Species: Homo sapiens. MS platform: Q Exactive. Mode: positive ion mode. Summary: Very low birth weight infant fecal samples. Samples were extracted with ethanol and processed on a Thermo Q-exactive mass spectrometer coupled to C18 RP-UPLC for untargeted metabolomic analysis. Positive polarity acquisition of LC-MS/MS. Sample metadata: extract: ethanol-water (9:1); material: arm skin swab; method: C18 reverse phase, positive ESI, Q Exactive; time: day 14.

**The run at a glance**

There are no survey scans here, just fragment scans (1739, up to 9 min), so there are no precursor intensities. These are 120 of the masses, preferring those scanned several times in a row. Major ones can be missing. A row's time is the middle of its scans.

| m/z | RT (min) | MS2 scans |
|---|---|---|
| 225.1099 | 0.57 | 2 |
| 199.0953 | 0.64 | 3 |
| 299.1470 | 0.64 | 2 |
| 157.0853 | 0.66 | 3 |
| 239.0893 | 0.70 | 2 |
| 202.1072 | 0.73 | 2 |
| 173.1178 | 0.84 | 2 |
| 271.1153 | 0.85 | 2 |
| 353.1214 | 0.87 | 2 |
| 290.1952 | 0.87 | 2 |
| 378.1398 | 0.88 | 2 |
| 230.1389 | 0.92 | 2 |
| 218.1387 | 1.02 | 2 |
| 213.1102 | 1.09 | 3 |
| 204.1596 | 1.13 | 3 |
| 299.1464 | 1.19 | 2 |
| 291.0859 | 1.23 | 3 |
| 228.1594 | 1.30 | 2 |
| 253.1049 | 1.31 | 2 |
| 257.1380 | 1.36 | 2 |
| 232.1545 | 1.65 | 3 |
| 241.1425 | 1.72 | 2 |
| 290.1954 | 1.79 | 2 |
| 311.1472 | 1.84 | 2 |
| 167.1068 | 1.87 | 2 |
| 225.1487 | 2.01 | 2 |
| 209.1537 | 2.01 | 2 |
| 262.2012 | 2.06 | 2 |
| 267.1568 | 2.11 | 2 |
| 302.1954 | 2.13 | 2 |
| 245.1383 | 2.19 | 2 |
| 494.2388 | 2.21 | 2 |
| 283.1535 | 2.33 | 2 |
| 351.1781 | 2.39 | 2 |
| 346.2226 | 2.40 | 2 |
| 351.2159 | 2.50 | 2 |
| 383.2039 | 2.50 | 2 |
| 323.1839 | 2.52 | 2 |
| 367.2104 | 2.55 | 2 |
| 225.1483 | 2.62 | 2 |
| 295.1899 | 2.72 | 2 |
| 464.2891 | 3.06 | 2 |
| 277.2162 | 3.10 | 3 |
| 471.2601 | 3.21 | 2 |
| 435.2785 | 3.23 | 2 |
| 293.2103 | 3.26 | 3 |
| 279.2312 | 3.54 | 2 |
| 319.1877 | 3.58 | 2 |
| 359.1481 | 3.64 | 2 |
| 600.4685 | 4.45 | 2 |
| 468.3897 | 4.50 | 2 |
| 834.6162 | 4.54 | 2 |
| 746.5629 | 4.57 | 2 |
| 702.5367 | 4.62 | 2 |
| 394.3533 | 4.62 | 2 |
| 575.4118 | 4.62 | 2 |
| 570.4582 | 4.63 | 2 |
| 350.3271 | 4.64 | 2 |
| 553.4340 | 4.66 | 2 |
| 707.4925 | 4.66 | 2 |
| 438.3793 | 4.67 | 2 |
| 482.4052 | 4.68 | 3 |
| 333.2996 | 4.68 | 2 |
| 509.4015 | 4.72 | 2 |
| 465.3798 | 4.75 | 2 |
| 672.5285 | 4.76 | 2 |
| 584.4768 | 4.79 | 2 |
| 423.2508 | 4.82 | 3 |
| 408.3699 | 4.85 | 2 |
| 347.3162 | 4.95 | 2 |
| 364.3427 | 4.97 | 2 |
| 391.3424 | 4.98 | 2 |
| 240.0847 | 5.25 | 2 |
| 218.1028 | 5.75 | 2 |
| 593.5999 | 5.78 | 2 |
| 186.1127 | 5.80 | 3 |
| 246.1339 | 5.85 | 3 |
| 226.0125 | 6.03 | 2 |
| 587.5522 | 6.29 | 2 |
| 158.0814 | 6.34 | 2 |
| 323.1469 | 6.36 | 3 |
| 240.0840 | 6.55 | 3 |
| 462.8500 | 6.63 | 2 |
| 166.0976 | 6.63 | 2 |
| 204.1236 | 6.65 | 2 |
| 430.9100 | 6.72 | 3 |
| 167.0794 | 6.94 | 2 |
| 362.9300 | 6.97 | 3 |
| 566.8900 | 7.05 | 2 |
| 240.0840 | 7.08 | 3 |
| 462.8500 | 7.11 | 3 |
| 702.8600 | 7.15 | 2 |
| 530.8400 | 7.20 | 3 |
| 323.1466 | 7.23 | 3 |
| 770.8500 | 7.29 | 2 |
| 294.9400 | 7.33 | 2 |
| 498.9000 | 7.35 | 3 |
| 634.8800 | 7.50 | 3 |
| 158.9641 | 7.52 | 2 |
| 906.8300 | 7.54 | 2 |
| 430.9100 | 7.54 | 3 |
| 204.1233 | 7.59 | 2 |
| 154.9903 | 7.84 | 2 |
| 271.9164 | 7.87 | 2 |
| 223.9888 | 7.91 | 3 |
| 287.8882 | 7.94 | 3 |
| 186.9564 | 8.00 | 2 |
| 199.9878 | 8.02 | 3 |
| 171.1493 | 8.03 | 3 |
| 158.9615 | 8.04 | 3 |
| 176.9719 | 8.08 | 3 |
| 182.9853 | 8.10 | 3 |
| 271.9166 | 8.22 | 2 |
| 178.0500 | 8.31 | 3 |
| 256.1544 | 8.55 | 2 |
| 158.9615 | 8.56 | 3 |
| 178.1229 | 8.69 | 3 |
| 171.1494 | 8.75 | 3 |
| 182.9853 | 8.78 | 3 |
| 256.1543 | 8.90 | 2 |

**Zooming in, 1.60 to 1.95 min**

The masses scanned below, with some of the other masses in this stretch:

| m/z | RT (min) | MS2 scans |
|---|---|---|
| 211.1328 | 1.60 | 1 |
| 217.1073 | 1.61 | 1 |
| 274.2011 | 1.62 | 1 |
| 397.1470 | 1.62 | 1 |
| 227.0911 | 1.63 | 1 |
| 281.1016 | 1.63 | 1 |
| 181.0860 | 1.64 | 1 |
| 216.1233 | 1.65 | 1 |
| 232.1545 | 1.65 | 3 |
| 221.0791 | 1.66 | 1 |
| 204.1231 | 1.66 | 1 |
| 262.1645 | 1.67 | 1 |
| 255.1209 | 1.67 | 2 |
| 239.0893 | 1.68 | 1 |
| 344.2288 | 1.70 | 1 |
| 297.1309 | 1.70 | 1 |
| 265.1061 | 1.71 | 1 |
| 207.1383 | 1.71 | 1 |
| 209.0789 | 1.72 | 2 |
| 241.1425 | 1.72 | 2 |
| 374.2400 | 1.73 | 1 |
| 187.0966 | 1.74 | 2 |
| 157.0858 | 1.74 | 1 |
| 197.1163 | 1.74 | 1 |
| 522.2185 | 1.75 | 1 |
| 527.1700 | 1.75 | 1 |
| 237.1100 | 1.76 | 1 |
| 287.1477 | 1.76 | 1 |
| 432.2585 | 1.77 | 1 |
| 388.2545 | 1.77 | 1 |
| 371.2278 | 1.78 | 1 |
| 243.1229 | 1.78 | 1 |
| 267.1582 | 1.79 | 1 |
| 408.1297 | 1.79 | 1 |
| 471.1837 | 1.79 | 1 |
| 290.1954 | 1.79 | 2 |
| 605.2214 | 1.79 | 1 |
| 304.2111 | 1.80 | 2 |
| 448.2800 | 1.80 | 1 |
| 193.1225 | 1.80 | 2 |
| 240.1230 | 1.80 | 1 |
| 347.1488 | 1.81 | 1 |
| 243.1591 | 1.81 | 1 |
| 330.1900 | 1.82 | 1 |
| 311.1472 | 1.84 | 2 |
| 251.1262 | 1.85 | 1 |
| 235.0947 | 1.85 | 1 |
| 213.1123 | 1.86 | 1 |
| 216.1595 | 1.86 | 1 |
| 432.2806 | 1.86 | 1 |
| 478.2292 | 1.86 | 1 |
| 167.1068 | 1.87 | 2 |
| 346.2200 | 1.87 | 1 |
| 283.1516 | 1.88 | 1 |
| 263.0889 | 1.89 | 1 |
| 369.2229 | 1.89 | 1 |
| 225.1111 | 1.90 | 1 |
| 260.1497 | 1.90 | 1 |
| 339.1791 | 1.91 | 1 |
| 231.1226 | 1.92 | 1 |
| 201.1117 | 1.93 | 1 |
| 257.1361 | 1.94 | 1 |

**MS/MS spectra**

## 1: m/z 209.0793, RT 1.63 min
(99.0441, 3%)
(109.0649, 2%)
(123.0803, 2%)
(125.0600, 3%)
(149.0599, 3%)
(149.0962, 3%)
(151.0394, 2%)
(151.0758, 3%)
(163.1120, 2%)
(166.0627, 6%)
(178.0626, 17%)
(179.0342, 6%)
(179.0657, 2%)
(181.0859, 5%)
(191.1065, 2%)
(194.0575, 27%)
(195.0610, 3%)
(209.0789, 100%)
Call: No formula scored well. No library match.

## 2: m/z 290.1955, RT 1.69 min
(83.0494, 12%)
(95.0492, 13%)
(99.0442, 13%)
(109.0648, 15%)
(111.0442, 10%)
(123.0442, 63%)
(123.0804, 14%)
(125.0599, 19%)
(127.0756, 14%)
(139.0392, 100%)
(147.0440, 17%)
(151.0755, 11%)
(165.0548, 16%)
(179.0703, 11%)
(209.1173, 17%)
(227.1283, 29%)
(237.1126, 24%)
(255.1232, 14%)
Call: Best ion formula, uncertain: C14H28NO5+. This scan alone may not settle the call. Confidence 0.74.
Peak formulas, by exact mass: 227.1283 C12H19O4+ | 209.1173 C12H17O3+ | 151.0755 C9H11O2+ | 147.0440 C9H7O2+ | 139.0392 C7H7O3+ | 127.0756 C7H11O2+ | 125.0599 C7H9O2+ | 123.0804 C8H11O+ | 123.0442 C7H7O2+ | 111.0442 C6H7O2+ | 109.0648 C7H9O+ | 99.0442 C5H7O2+ | 95.0492 C6H7O+ | 83.0494 C5H7O+

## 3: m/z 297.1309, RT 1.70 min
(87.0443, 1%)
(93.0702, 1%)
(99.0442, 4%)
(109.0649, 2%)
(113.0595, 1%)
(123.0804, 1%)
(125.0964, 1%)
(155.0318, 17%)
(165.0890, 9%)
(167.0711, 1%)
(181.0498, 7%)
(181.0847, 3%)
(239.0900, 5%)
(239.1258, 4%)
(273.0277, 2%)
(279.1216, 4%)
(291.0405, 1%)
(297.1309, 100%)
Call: C13H22NaO6+; most likely C13H22O6 as [M+Na]+. No structure assigned. Confidence 0.82.
Peak formulas, by exact mass: 297.1309 precursor | 279.1216 C13H20NaO5+ (H2O lost) | 239.1258 C11H20NaO4+ (C2H2O2 lost) | 239.0900 C10H16NaO5+ (C3H6O lost) | 181.0847 C8H14NaO3+ | 167.0711 C9H11O3+ | 165.0890 C8H14NaO2+ | 155.0318 C5H8NaO4+ | 125.0964 C8H13O+ | 123.0804 C8H11O+ | 113.0595 C6H9O2+ | 109.0649 C7H9O+ | 99.0442 C5H7O2+ | 93.0702 C7H9+ | 87.0443 C4H7O2+

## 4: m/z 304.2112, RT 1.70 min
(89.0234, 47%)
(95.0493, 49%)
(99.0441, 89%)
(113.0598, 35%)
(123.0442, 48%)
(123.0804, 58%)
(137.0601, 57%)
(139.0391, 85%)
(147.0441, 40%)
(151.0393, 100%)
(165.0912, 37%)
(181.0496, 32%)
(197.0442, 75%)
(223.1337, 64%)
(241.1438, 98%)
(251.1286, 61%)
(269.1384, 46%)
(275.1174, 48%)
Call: Best ion formula, uncertain: C15H30NO5+. This spectrum alone may not be enough to confirm it. Confidence 0.56.
Peak formulas, by exact mass: 241.1438 C13H21O4+ | 223.1337 C13H19O3+ | 165.0912 C10H13O2+ | 151.0393 C8H7O3+ | 147.0441 C9H7O2+ | 139.0391 C7H7O3+ | 137.0601 C8H9O2+ | 123.0804 C8H11O+ | 123.0442 C7H7O2+ | 113.0598 C6H9O2+ | 99.0441 C5H7O2+ | 95.0493 C6H7O+ | 89.0234 C3H5O3+

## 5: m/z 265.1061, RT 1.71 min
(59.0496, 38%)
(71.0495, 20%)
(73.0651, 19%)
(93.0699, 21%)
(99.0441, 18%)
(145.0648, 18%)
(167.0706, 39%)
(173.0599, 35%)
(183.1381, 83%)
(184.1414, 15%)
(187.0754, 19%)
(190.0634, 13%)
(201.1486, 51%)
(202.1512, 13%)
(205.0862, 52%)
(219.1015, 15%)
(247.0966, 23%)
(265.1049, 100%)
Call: Best ion formula, uncertain: C12H18NaO5+. This ion alone may not settle the call. Confidence 0.77.
Peak formulas, by exact mass: 265.1049 precursor | 205.0862 C12H13O3+ | 187.0754 C12H11O2+ | 173.0599 C11H9O2+ | 167.0706 C9H11O3+ (C3H7NaO2 lost) | 145.0648 C10H9O+ | 99.0441 C5H7O2+ | 93.0699 C7H9+ | 73.0651 C4H9O+ | 71.0495 C4H7O+ | 59.0496 C3H7O+

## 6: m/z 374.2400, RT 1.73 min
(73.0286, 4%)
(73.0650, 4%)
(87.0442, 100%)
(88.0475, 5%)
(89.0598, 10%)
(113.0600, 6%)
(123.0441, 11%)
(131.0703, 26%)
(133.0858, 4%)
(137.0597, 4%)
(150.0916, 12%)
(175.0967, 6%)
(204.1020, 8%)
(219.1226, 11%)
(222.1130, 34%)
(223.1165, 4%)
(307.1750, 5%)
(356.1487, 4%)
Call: By mass alone: 89.0598 C4H9O2+, 87.0442 C4H7O2+. No formula scored well. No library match.

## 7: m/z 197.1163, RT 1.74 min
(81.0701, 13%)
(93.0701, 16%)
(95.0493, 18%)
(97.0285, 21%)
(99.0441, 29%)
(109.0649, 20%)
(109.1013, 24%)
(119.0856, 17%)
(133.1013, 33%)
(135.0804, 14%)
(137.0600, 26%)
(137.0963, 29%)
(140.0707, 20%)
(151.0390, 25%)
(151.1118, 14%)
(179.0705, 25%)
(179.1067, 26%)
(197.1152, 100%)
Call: Neutral losses: H2O to 179.1067, CH2O2 to 151.1118, C2H4O2 to 137.0963, CH2O2 + H2O to 133.1013. By mass alone: 133.1013 C10H13+, 119.0856 C9H11+, 109.1013 C8H13+, 93.0701 C7H9+, 81.0701 C6H9+. No formula scored well. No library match.

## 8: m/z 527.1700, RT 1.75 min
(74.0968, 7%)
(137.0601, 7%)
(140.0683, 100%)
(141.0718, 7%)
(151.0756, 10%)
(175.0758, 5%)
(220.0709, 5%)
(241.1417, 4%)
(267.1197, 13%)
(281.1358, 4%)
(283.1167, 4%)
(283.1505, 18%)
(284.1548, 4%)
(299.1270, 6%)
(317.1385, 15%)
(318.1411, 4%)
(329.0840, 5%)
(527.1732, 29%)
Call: Best ion formula, uncertain: C22H32NaO13+. Some main peaks are unassigned, so the spectrum may be mixed.

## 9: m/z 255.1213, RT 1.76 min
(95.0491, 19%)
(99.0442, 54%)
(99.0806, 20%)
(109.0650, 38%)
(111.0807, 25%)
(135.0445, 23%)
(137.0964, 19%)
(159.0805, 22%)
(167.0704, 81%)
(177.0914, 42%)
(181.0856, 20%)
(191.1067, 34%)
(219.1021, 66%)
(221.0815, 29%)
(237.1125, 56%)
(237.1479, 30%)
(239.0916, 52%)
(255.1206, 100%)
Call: Tentative formulas, best first: C13H19O5+ 0.84. If right, neutral C13H18O5, [M+H]+. Assuming C13H19O5+: peaks explained: 239.0916 C12H15O5+, 237.1125 C13H17O4+, 221.0815 C12H13O4+, 219.1021 C13H15O3+, 191.1067 C12H15O2+, 181.0856 C10H13O3+, 177.0914 C11H13O2+, 167.0704 C9H11O3+, 159.0805 C11H11O+, 137.0964 C9H13O+, 135.0445 C8H7O2+, 111.0807 C7H11O+, 109.0650 C7H9O+, 99.0806 C6H11O+, 99.0442 C5H7O2+, 95.0491 C6H7O+. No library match.

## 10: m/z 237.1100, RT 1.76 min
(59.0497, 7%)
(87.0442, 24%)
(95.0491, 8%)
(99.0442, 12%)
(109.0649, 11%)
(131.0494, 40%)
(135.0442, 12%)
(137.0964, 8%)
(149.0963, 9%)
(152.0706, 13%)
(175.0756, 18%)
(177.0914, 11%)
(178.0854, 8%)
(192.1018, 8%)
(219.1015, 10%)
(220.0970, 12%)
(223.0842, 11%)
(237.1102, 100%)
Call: C11H18NaO4+; most likely C11H18O4 as [M+Na]+. No structure assigned. This ion alone may not settle the call. Confidence 0.78.
Peak formulas, by exact mass: 237.1102 precursor | 177.0914 C11H13O2+ | 149.0963 C10H13O+ | 137.0964 C9H13O+ | 135.0442 C8H7O2+ | 131.0494 C9H7O+ | 109.0649 C7H9O+ | 99.0442 C5H7O2+ | 95.0491 C6H7O+ | 87.0442 C4H7O2+ | 59.0497 C3H7O+

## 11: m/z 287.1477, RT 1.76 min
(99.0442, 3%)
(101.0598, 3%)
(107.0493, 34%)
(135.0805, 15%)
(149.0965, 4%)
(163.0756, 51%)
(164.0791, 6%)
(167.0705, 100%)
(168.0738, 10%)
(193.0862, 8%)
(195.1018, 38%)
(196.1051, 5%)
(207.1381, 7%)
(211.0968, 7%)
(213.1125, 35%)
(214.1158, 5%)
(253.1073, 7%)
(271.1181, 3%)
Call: C14H23O6+; most likely C14H22O6 as [M+H]+. No structure assigned. Confidence 0.87.
Peak formulas, by exact mass: 253.1073 C13H17O5+ | 213.1125 C11H17O4+ (C3H6O2 lost) | 211.0968 C11H15O4+ (C3H8O2 lost) | 207.1381 C13H19O2+ (CH4O4 lost) | 195.1018 C11H15O3+ (C3H8O3 lost) | 193.0862 C11H13O3+ | 167.0705 C9H11O3+ | 149.0965 C10H13O+ | 135.0805 C9H11O+ | 107.0493 C7H7O+
Candidates for C14H22O6 [M+H]+, with the chance of each: COc1cc(CCCO)cc(OC)c1OC(CO)CO 14% | not listed 86%

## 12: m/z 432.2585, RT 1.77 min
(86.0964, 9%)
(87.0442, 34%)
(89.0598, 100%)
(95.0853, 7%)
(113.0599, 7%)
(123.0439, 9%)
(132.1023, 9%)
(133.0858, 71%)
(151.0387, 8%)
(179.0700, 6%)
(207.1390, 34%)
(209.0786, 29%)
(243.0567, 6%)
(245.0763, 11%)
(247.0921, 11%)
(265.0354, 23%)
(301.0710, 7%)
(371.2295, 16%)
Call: Best ion formula, uncertain: C21H38NO8+. Confidence 0.51.
Peak formulas, by exact mass: 371.2295 C19H33NO6+• | 207.1390 C13H19O2+ | 179.0700 C10H11O3+ | 151.0387 C8H7O3+ | 133.0858 C6H13O3+ | 132.1023 C6H14NO2+ | 123.0439 C7H7O2+ | 113.0599 C6H9O2+ | 95.0853 C7H11+ | 89.0598 C4H9O2+ | 87.0442 C4H7O2+ | 86.0964 C5H12N+

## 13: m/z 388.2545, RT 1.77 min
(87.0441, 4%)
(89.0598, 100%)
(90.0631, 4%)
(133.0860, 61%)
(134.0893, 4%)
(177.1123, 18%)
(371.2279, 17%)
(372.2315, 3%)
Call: Likely Octaethylene glycol, OCCOCCOCCOCCOCCOCCOCCOCCO (C16H34O9, [M+NH4]+). Confidence 0.90. Class: Organooxygen compounds.
Peak formulas, by exact mass: 371.2279 C16H35O9+ (NH3 lost) | 177.1123 C8H17O4+ from *CCOCCOCCOCCO | 133.0860 C6H13O3+ from *CCOCCOCCO | 89.0598 C4H9O2+ from *CCOCCO
Candidates for C16H34O9 [M+NH4]+, with the chance of each: Octaethylene glycol, OCCOCCOCCOCCOCCOCCOCCOCCO 90% | not listed 10%

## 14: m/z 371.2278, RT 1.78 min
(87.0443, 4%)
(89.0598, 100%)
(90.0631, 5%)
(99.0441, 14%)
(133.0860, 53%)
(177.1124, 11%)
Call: Appears at about the same time as scan 13, and the two masses fit one molecule, C16H34O9, as [M+NH4]+ there and [M+H]+ here. [M+H]+ of C16H34O9: Octaethylene glycol, OCCOCCOCCOCCOCCOCCOCCOCCO. Confidence 0.91. Class: Organooxygen compounds.
Peak formulas, by exact mass: 177.1124 C8H17O4+ from *CCOCCOCCOCCO | 133.0860 C6H13O3+ from *CCOCCOCCO | 99.0441 C5H7O2+ | 89.0598 C4H9O2+ from *CCOCCO | 87.0443 C4H7O2+
Candidates for C16H34O9 [M+H]+, with the chance of each: Octaethylene glycol, OCCOCCOCCOCCOCCOCCOCCOCCO 91% | not listed 9%

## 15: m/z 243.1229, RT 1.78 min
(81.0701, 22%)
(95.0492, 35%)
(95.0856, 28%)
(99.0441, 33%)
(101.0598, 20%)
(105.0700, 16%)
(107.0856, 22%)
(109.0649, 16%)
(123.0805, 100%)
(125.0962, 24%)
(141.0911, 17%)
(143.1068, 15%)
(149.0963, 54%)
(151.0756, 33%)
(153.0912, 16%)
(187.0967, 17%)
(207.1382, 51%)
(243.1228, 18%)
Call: C12H19O5+; most likely C12H18O5 as [M+H]+. No structure assigned. Confidence 0.87.
Peak formulas, by exact mass: 243.1228 precursor | 187.0967 C9H15O4+ (C3H4O lost) | 153.0912 C9H13O2+ (C3H6O3 lost) | 151.0756 C9H11O2+ (C3H8O3 lost) | 149.0963 C10H13O+ (C2H6O4 lost) | 143.1068 C8H15O2+ | 141.0911 C8H13O2+ | 125.0962 C8H13O+ | 123.0805 C8H11O+ | 109.0649 C7H9O+ | 107.0856 C8H11+ | 105.0700 C8H9+ | 101.0598 C5H9O2+ | 99.0441 C5H7O2+ | 95.0856 C7H11+ | 95.0492 C6H7O+ | 81.0701 C6H9+

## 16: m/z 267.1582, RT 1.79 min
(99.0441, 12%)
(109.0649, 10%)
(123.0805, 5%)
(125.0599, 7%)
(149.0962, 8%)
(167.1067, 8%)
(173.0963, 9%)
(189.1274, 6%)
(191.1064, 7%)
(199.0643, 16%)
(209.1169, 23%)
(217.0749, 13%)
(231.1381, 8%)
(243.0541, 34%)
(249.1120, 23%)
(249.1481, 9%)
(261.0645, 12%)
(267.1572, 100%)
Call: Neutral losses: H2O to 249.1481, 2 H2O to 231.1381. No formula scored well. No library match.

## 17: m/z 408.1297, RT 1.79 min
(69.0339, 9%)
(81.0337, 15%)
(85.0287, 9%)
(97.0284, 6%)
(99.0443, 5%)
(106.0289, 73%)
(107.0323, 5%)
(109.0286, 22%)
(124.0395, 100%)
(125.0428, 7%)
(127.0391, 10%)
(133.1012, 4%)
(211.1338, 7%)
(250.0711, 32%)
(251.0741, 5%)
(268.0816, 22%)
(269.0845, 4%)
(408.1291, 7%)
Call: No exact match. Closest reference: Poliothrysoside, O=C(OCC1OC(Oc2ccc(O)cc2CO)C(O)C(O)C1O)c1ccccc1 ([M+H]+ 407.1337), shifted by +0.9952 (+N -CH). (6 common, 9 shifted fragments) Likely C19H21NO9, observed as [M+H]+. The formula is firmer than the structure.
Peak formulas, by exact mass: 408.1291 precursor | 268.0816 C12H14NO6+ | 250.0711 C12H12NO5+ | 127.0391 C6H7O3+ | 124.0395 C6H6NO2+ | 109.0286 C6H5O2+ | 106.0289 C6H4NO+ | 97.0284 C5H5O2+ | 85.0287 C4H5O2+ | 81.0337 C5H5O+

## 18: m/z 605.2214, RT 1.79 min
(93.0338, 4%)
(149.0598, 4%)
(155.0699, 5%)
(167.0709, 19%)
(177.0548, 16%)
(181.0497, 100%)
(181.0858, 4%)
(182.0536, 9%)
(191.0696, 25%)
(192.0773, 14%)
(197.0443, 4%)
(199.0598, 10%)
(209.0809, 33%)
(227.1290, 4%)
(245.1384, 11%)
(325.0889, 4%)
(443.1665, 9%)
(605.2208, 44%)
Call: Tentatively Lyoniresinol 9'-glucoside, COc1cc(C2c3c(cc(OC)c(O)c3OC)CC(CO)C2COC2OC(CO)C(O)C(O)C2O)cc(OC)c1O or a related isomer (C28H38O13, [M+Na]+). This scan alone may not settle the call. Confidence 0.50.
Peak formulas, by exact mass: 605.2208 precursor | 443.1665 C22H28NaO8+ | 245.1384 C12H21O5+ | 209.0809 C11H13O4+ | 199.0598 C9H11O5+ | 197.0443 C9H9O5+ | 192.0773 C11H12O3+• | 191.0696 C11H11O3+ | 181.0858 C10H13O3+ | 181.0497 C9H9O4+ | 177.0548 C10H9O3+ | 167.0709 C9H11O3+ | 155.0699 C8H11O3+ | 93.0338 C6H5O+
Candidates for C28H38O13 [M+Na]+, with the chance of each: Lyoniresinol 9'-glucoside, COc1cc(C2c3c(cc(OC)c(O)c3OC)CC(CO)C2COC2OC(CO)C(O)C(O)C2O)cc(OC)c1O 17% | COc1cc(CC2COC(c3cc(OC)c(O)c(OC)c3)C2COC2OC(CO)C(O)C(O)C2O)cc(OC)c1O 7% | Lyoniresinol 9-glucoside, COc1cc(C2c3c(cc(OC)c(O)c3OC)CC(COC3OC(CO)C(O)C(O)C3O)C2CO)cc(OC)c1O 3% | not listed 73%

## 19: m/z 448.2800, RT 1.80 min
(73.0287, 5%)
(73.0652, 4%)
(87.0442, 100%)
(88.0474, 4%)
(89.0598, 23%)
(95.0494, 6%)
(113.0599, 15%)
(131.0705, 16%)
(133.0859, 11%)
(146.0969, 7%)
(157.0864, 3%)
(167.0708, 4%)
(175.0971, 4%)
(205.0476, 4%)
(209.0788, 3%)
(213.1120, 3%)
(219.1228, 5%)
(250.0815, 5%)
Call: By mass alone: 146.0969 C10H12N+, 89.0598 C4H9O2+, 87.0442 C4H7O2+, 73.0287 C3H5O2+. Often a marker: 89.0598 (polyethylene glycol unit); isomers are possible. Tentative formulas, best first: C24H38N3O5+ 0.16. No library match.

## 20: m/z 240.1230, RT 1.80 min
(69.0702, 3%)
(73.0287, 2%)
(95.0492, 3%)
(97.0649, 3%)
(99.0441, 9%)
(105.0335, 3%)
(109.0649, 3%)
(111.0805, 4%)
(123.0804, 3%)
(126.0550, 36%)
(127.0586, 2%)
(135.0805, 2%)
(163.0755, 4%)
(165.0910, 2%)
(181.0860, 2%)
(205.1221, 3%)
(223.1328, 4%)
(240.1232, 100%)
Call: C12H18NO4+; most likely C12H17NO4 as [M+H]+. No structure assigned. Confidence 0.82.
Peak formulas, by exact mass: 240.1232 precursor | 181.0860 C10H13O3+ (C2H5NO lost) | 165.0910 C10H13O2+ (C2H5NO2 lost) | 163.0755 C10H11O2+ (C2H7NO2 lost) | 135.0805 C9H11O+ | 126.0550 C6H8NO2+ | 123.0804 C8H11O+ | 111.0805 C7H11O+ | 109.0649 C7H9O+ | 105.0335 C7H5O+ | 99.0441 C5H7O2+ | 97.0649 C6H9O+ | 95.0492 C6H7O+ | 73.0287 C3H5O2+ | 69.0702 C5H9+

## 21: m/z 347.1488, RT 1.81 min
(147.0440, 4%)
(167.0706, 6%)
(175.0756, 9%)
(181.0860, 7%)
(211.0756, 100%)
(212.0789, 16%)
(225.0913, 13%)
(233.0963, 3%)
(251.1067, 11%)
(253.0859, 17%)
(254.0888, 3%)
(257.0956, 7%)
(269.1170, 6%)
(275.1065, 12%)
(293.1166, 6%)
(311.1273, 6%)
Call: Tentatively Oc1ccc2cc1-c1cc(ccc1O)CC(O)C(O)CC(O)C(O)C2 or a related isomer (C19H22O6, [M+H]+). Confidence 0.50.
Peak formulas, by exact mass: 311.1273 C19H19O4+ (2 H2O lost) | 293.1166 C19H17O3+ (3 H2O lost) | 275.1065 C19H15O2+ | 269.1170 C17H17O3+ (C2H6O3 lost) | 257.0956 C19H13O+ | 253.0859 C16H13O3+ | 251.1067 C17H15O2+ | 225.0913 C15H13O2+ | 211.0756 C14H11O2+ | 181.0860 C10H13O3+ | 175.0756 C11H11O2+ | 167.0706 C9H11O3+ | 147.0440 C9H7O2+
Candidates for C19H22O6 [M+H]+, with the chance of each: Oc1ccc2cc1-c1cc(ccc1O)CC(O)C(O)CC(O)C(O)C2 35% | Oc1ccc2cc1-c1cc(ccc1O)CC(O)C(O)C(O)CC(O)C2 11% | not listed 54%

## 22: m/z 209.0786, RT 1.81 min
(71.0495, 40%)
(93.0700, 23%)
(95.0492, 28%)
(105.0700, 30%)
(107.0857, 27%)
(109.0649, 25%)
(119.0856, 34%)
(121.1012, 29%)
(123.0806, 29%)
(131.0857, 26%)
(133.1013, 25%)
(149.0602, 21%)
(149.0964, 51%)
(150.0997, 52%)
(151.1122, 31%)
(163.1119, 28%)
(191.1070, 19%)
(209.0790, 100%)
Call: Ion formula C9H14NaO4+; adduct and structure open. This ion alone may not settle the call. Confidence 0.96.
Peak formulas, by exact mass: 209.0790 precursor | 149.0602 C9H9O2+ | 123.0806 C8H11O+ (CH3NaO3 lost) | 109.0649 C7H9O+ | 107.0857 C8H11+ | 105.0700 C8H9+ | 95.0492 C6H7O+ | 93.0700 C7H9+ | 71.0495 C4H7O+

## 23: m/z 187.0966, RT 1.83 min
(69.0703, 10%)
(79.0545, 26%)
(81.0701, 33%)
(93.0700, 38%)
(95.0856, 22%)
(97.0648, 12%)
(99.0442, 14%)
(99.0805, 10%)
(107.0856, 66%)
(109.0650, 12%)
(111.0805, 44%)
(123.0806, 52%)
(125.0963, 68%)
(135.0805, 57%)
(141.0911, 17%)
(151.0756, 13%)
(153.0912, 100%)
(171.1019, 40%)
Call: Ion formula C9H15O4+; adduct and structure open. Confidence 0.99.
Peak formulas, by exact mass: 151.0756 C9H11O2+ (2 H2O lost) | 141.0911 C8H13O2+ (CH2O2 lost) | 125.0963 C8H13O+ (CH2O3 lost) | 123.0806 C8H11O+ (CH2O2 + H2O lost) | 111.0805 C7H11O+ (C2H4O3 lost) | 109.0650 C7H9O+ (C2H6O3 lost) | 107.0856 C8H11+ (CH4O4 lost) | 99.0805 C6H11O+ (C3H4O3 lost) | 99.0442 C5H7O2+ (C4H8O2 lost) | 97.0648 C6H9O+ (C3H6O3 lost) | 95.0856 C7H11+ (C2H4O4 lost) | 93.0700 C7H9+ (C2H6O4 lost) | 81.0701 C6H9+ | 79.0545 C6H7+ | 69.0703 C5H9+

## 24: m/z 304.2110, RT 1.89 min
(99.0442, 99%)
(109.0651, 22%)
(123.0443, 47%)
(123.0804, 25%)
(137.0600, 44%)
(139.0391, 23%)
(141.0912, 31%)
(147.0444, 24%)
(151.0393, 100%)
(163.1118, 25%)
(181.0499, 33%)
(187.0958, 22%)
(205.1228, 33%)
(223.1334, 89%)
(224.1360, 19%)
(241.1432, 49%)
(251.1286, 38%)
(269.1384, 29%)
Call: Best ion formula, uncertain: C15H30NO5+. This ion alone may not settle the call. Confidence 0.60.
Peak formulas, by exact mass: 241.1432 C13H21O4+ | 223.1334 C13H19O3+ | 205.1228 C13H17O2+ | 187.0958 C9H15O4+ | 163.1118 C11H15O+ | 151.0393 C8H7O3+ | 147.0444 C9H7O2+ | 141.0912 C8H13O2+ | 139.0391 C7H7O3+ | 137.0600 C8H9O2+ | 123.0804 C8H11O+ | 123.0443 C7H7O2+ | 109.0651 C7H9O+ | 99.0442 C5H7O2+

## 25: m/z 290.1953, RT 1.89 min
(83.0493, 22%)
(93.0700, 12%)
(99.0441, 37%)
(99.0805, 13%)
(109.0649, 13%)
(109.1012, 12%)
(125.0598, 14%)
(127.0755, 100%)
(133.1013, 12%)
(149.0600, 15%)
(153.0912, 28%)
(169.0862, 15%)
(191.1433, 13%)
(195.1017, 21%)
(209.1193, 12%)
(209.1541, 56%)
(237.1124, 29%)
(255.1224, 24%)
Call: C14H28NO5+; most likely C14H24O5 as [M+NH4]+. No structure assigned. Confidence 0.81.
Peak formulas, by exact mass: 209.1541 C13H21O2+ | 195.1017 C11H15O3+ | 191.1433 C13H19O+ | 153.0912 C9H13O2+ | 149.0600 C9H9O2+ | 133.1013 C10H13+ | 127.0755 C7H11O2+ | 125.0598 C7H9O2+ | 109.1012 C8H13+ | 109.0649 C7H9O+ | 99.0805 C6H11O+ | 99.0441 C5H7O2+ | 93.0700 C7H9+ | 83.0493 C5H7O+

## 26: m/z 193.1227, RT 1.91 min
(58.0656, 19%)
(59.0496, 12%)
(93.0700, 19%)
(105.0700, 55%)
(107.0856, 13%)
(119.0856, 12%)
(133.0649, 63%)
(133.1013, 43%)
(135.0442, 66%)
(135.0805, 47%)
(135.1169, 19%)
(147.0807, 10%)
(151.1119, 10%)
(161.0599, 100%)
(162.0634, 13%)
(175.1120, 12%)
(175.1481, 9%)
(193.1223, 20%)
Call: Ion formula C12H17O2+; adduct and structure open. Confidence 0.99.
Peak formulas, by exact mass: 193.1223 precursor | 175.1120 C12H15O+ (H2O lost) | 151.1119 C10H15O+ (C2H2O lost) | 147.0807 C10H11O+ (C2H6O lost) | 135.1169 C10H15+ (C2H2O2 lost) | 135.0805 C9H11O+ (C3H6O lost) | 135.0442 C8H7O2+ (C4H10 lost) | 133.1013 C10H13+ (C2H4O2 lost) | 133.0649 C9H9O+ (C3H8O lost) | 119.0856 C9H11+ (C3H6O2 lost) | 107.0856 C8H11+ (C4H6O2 lost) | 105.0700 C8H9+ (C4H8O2 lost) | 93.0700 C7H9+ | 59.0496 C3H7O+

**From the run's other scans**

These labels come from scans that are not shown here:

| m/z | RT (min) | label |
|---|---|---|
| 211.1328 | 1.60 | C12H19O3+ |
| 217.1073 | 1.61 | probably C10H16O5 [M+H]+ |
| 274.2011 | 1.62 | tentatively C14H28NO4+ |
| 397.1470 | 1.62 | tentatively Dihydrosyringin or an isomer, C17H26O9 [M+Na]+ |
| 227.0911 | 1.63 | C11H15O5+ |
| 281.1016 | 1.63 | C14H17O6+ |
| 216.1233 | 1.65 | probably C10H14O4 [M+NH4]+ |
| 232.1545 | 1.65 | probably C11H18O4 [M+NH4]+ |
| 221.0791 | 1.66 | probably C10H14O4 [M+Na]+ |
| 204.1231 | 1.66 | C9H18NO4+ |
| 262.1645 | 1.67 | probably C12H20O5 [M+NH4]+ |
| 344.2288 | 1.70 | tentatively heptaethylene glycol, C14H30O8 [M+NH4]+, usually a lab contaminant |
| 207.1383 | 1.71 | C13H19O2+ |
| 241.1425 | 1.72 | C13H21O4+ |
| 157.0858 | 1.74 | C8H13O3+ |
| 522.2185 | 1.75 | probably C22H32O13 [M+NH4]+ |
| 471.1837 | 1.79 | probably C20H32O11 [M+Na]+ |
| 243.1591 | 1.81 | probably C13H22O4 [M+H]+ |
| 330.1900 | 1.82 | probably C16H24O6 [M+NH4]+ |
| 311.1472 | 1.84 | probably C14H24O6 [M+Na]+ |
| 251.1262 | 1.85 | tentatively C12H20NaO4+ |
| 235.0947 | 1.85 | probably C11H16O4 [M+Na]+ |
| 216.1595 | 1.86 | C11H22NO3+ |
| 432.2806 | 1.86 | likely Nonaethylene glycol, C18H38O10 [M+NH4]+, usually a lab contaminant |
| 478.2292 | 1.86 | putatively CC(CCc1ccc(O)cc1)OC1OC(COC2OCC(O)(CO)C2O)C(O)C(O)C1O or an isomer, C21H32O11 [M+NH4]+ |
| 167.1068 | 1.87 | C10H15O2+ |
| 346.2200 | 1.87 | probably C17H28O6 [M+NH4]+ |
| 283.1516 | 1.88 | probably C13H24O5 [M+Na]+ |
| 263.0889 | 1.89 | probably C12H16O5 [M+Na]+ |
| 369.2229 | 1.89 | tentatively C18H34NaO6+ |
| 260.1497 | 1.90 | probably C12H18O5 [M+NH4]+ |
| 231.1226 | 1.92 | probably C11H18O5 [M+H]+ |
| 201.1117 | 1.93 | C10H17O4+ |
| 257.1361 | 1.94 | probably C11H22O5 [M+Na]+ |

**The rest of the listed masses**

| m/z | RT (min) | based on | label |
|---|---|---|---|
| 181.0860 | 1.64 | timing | probably [M+H-2H2O]+ of the molecule that gives 217.1073 (C10H16O5) |
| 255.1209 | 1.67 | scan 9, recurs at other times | no label (perhaps background, or a peak's tail) |
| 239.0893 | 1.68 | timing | probably [M+Na]+ of the molecule that gives 217.1073 (C10H16O5) |
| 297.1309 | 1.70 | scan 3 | probably C13H22O6 [M+Na]+ |
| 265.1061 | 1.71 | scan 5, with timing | probably [M+Na]+ of the molecule that gives 243.1229 (C12H18O5) |
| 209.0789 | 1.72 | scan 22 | probably C9H14NaO4+ |
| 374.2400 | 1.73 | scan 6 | no label |
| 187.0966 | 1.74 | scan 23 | C9H15O4+ |
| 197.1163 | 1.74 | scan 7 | no label |
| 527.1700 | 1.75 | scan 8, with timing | probably [M+Na]+ of the molecule that gives 522.2185 (C22H32O13) |
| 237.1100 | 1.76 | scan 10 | probably C11H18O4 [M+Na]+ |
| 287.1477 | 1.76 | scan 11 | probably C14H22O6 [M+H]+ |
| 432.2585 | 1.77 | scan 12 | tentatively C21H38NO8+ |
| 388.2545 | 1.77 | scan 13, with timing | probably [M+NH4]+ of the molecule that gives 371.2278 (Octaethylene glycol), usually a lab contaminant |
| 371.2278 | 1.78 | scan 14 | Octaethylene glycol, C16H34O9 [M+H]+, usually a lab contaminant |
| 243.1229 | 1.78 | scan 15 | probably C12H18O5 [M+H]+ |
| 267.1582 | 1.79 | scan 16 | no label |
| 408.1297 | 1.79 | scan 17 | probably C19H21NO9 [M+H]+ |
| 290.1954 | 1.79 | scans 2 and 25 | probably C14H24O5 [M+NH4]+ |
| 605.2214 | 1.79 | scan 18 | tentatively Lyoniresinol 9'-glucoside or an isomer, C28H38O13 [M+Na]+ |
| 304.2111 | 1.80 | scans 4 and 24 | tentatively C15H30NO5+ |
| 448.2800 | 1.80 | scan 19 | no label |
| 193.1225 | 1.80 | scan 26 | C12H17O2+ |
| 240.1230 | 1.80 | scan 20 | probably C12H17NO4 [M+H]+ |
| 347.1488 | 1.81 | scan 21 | tentatively Oc1ccc2cc1-c1cc(ccc1O)CC(O)C(O)CC(O)C(O)C2 or an isomer, C19H22O6 [M+H]+ |
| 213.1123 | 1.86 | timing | probably [M+H]+ of the molecule that gives 235.0947 (C11H16O4) |
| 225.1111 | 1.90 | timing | probably [M+H-H2O]+ of the molecule that gives 260.1497 (C12H18O5) |
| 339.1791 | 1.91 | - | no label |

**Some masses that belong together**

- At 1.61 min, 3 masses probably come from one molecule, C10H16O5: 217.1073 [M+H]+, 239.0893 [M+Na]+ and 181.0860 [M+H-2H2O]+.
- At 1.75 min, 2 masses probably come from one molecule, C22H32O13: 522.2185 [M+NH4]+ and 527.1700 [M+Na]+.
- At 1.78 min, 2 masses probably come from one molecule, Octaethylene glycol (C16H34O9), usually a lab contaminant: 371.2278 [M+H]+ and 388.2545 [M+NH4]+.
- At 1.78 min, 2 masses probably come from one molecule, C12H18O5: 243.1229 [M+H]+ and 265.1061 [M+Na]+.
- At 1.85 min, 2 masses probably come from one molecule, C11H16O4: 235.0947 [M+Na]+ and 213.1123 [M+H]+.
- At 1.90 min, 2 masses probably come from one molecule, C12H18O5: 260.1497 [M+NH4]+ and 225.1111 [M+H-H2O]+.